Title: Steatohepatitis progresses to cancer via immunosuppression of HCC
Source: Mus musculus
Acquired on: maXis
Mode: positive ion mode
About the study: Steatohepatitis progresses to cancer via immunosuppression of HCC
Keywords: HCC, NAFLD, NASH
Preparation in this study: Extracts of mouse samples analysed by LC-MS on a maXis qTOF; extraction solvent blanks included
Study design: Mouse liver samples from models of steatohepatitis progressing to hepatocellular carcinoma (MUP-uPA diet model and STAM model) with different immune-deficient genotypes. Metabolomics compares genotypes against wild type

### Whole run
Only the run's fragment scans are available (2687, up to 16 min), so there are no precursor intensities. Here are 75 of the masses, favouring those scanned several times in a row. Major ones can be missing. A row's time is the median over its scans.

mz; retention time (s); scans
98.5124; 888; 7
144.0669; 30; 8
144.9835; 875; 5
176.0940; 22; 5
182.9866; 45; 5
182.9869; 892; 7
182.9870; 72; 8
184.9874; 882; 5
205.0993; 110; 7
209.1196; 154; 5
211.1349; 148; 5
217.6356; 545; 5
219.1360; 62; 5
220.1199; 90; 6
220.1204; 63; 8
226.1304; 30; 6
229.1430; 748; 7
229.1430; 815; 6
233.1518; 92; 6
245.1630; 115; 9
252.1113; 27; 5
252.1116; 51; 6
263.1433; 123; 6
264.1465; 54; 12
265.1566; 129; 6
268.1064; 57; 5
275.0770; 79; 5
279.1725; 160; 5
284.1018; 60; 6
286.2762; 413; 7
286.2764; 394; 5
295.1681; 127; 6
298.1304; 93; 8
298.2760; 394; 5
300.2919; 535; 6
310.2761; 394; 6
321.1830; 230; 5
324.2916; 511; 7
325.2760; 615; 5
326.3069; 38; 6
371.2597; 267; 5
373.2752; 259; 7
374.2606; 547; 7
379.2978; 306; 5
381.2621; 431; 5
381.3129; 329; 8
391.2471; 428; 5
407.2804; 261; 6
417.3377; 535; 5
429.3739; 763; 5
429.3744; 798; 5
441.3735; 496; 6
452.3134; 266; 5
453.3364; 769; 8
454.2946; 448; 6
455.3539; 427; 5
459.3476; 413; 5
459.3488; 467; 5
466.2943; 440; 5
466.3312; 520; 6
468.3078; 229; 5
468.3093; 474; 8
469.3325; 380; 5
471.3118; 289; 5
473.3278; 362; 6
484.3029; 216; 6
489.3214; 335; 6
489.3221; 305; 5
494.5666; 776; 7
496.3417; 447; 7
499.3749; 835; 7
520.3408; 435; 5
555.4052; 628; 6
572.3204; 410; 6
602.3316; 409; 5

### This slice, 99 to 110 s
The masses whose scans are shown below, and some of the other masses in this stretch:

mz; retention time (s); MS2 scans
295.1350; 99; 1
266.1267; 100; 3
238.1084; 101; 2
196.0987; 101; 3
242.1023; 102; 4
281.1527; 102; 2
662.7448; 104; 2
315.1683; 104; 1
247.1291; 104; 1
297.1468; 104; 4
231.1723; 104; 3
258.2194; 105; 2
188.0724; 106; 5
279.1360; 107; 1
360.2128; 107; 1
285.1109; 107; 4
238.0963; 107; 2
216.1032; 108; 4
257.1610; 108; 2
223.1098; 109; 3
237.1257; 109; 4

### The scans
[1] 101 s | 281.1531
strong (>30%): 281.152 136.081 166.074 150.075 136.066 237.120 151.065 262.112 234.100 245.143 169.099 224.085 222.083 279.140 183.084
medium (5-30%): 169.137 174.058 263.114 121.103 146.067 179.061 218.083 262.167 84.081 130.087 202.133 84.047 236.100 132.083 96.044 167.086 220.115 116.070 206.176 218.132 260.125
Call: The ion is C14H21N2O4+. A better scan would help confirm this.

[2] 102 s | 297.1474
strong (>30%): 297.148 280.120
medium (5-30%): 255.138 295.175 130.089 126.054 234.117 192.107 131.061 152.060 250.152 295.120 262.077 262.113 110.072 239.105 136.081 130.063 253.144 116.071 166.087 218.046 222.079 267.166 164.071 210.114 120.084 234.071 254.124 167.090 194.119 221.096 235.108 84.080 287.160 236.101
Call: Best ion formula, uncertain: C14H21N2O5+. A better scan would help confirm this.

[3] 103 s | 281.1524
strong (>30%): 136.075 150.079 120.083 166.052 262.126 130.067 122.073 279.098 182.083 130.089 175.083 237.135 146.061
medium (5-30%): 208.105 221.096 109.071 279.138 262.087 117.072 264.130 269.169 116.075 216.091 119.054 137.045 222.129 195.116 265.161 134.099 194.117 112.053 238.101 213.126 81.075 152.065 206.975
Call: Formula candidates: C11H25N2O4S+ 0.39; C14H21N2O4+ 0.16.

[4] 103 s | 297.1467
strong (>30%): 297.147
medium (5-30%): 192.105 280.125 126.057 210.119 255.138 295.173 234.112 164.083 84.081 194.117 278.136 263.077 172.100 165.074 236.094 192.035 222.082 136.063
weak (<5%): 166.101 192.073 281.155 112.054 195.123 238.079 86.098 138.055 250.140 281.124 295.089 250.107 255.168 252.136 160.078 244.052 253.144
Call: Best ion formula, uncertain: C14H21N2O5+. A better scan would help confirm this.

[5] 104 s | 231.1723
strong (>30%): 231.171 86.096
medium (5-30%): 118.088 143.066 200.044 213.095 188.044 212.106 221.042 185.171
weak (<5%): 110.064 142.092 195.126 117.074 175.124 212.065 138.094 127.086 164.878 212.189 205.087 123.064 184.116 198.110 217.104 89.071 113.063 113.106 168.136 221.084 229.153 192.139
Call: Ion C11H23N2O3+, likely [M+H]+ of C11H22N2O3; structure open. Confidence 0.84.
Peaks: 86.096: C5H12N+; 89.071: C3H9N2O+; 118.088: C5H12NO2+; 127.086: C6H11N2O+; 231.171: C11H23N2O3+ (precursor)

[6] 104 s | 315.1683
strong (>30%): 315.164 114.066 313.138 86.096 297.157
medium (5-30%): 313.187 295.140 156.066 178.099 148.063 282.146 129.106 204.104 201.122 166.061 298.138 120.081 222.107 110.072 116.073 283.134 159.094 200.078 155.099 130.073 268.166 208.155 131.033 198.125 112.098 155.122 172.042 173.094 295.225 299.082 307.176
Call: Mass differences fit H2O to 297.157. Low-mass fragments fit 86.096 C5H12N+.

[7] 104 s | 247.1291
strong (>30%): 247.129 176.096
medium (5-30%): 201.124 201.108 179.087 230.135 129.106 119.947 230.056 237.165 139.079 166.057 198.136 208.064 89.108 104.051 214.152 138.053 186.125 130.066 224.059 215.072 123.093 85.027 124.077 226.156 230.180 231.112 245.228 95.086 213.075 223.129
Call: Best ion formula, uncertain: C10H19N2O5+. A better scan would help confirm this.

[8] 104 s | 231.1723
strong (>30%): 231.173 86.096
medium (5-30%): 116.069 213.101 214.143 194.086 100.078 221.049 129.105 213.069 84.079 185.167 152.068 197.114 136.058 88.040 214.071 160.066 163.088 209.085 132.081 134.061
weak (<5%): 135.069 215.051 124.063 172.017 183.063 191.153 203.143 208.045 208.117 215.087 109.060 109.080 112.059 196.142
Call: Best ion formula, uncertain: C11H23N2O3+. Confidence 0.60. Class: Carboxylic acids and derivatives.
Peaks: 86.096: C5H12N+; 88.040: C3H6NO2+; 109.060: C2H9N2O3+; 132.081: C9H10N+; 185.167: C10H21N2O+ (loss of CH2O2); 214.143: C11H20NO3+ (loss of NH3); 231.173: C11H23N2O3+ (precursor)

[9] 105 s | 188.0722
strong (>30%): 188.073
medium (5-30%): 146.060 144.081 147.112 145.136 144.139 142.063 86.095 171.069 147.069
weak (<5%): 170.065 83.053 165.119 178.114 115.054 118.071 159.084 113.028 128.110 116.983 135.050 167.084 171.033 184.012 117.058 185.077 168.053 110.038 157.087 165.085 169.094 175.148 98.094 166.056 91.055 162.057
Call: Best ion formula, uncertain: C11H10NO2+.

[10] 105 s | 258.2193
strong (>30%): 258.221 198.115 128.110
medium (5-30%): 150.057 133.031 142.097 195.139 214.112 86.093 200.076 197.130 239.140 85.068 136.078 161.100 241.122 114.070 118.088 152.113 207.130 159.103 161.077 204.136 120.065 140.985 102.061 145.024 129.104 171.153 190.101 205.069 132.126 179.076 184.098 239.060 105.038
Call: Low-mass fragments fit 129.104 C6H13N2O+, 118.088 C5H12NO2+.

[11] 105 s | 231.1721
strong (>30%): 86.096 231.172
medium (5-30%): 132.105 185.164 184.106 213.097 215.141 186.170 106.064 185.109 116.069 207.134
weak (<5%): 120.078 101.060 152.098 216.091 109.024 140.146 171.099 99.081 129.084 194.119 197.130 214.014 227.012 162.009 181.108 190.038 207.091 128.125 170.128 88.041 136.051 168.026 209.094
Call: Ion C11H23N2O3+, likely [M+H]+ of C11H22N2O3; structure open. Confidence 0.84.
Peaks: 86.096: C5H12N+; 101.060: C5H9O2+; 106.064: C7H8N+; 185.164: C10H21N2O+ (loss of CH2O2); 215.141: C10H19N2O3+ (loss of CH4); 231.172: C11H23N2O3+ (precursor)

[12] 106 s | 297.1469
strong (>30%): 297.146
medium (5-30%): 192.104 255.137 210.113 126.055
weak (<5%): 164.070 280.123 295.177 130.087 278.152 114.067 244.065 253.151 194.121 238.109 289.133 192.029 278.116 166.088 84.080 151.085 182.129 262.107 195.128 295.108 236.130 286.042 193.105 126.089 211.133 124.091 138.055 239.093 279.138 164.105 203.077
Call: Ion C14H21N2O5+, likely [M+H]+ of C14H20N2O5; structure open. A better scan would help confirm this. Confidence 0.92.
Peaks: 126.055: C6H8NO2+; 130.087: C6H12NO2+; 138.055: C7H8NO2+; 164.070: C9H10NO2+; 166.088: C9H12NO2+; 192.104: C11H14NO2+; 210.113: C11H16NO3+ (loss of C3H5NO2); 211.133: C12H19O3+ (loss of C2H2N2O2); 236.130: C13H18NO3+ (loss of CH3NO2); 238.109: C12H16NO4+ (loss of C2H5NO); 239.093: C12H15O5+ (loss of C2H6N2); 255.137: C12H19N2O4+ (loss of C2H2O); 262.107: C14H16NO4+ (loss of H2O + NH3); 297.146: C14H21N2O5+ (precursor)
Candidates for C14H20N2O5 [M+H]+, with the chance of each: CC(=O)NC(CCCCn1cc(O)c(=O)cc1C)C(=O)O (in silico) 0.07; CC(=O)NC(CCCCn1ccc(=O)c(O)c1C)C(=O)O (in silico) 0.05; CC(=O)NC(CCCCNCC(=O)c1ccco1)C(=O)O (in silico) 0.04; none of these 0.84

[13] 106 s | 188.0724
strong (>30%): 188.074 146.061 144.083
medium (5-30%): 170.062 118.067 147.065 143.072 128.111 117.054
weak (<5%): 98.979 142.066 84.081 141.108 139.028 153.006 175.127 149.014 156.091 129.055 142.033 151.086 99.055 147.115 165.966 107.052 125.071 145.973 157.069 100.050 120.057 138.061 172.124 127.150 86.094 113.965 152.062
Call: Mass differences fit H2O to 170.062, C2H2O to 146.061, CO2 to 144.083. Formula candidates: C11H10NO2+ 0.76. Assuming C11H10NO2+: assigned ions: 170.062 C11H8NO+, 146.061 C9H8NO+, 144.083 C10H10N+, 142.066 C10H8N+. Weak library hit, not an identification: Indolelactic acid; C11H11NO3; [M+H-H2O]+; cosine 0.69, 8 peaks.

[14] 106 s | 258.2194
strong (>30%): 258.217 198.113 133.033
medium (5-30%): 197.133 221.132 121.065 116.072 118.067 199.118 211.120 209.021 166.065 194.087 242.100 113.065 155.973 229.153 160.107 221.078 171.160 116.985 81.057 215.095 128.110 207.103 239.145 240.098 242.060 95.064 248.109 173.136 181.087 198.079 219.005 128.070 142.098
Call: Low-mass fragments fit 116.072 C5H10NO2+.

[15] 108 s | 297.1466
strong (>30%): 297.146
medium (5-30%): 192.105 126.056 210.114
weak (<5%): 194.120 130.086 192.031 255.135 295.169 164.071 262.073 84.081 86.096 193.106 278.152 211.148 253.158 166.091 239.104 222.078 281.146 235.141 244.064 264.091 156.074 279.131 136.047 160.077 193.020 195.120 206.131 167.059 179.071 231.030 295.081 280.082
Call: Ion C14H21N2O5+, likely [M+H]+ of C14H20N2O5; structure open. Confidence 0.90. Class: Carboxylic acids and derivatives.
Peaks: 84.081: C5H10N+; 86.096: C5H12N+; 126.056: C6H8NO2+; 130.086: C6H12NO2+; 160.077: C10H10NO+; 164.071: C9H10NO2+; 179.071: C10H11O3+; 194.120: C11H16NO2+; 210.114: C11H16NO3+ (loss of C3H5NO2); 222.078: C11H12NO4+ (loss of C3H9NO); 239.104: C11H15N2O4+ (loss of C3H6O); 255.135: C12H19N2O4+ (loss of C2H2O); 297.146: C14H21N2O5+ (precursor)
Candidates for C14H20N2O5 [M+H]+, with the chance of each: CC(=O)NC(CCCCn1cc(O)c(=O)cc1C)C(=O)O (in silico) 0.07; CC(=O)NC(CCCCn1ccc(=O)c(O)c1C)C(=O)O (in silico) 0.05; CC(=O)NC(CCCCNCC(=O)c1ccco1)C(=O)O (in silico) 0.04; none of these 0.84

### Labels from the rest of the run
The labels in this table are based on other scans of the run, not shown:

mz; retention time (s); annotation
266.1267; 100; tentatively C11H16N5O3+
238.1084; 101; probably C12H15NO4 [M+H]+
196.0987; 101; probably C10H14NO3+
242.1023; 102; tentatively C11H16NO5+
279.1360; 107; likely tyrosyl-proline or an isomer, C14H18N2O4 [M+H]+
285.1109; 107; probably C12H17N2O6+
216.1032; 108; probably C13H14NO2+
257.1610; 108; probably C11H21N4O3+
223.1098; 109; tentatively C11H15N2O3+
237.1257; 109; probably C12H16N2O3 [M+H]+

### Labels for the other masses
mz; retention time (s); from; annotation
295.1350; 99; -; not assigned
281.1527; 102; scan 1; probably C14H21N2O4+
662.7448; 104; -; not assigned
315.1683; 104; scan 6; not assigned
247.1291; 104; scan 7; tentatively C10H19N2O5+
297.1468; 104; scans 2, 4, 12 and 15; probably C14H20N2O5 [M+H]+
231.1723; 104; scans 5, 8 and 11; probably C11H22N2O3 [M+H]+
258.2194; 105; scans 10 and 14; not assigned
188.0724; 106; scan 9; tentatively C11H10NO2+
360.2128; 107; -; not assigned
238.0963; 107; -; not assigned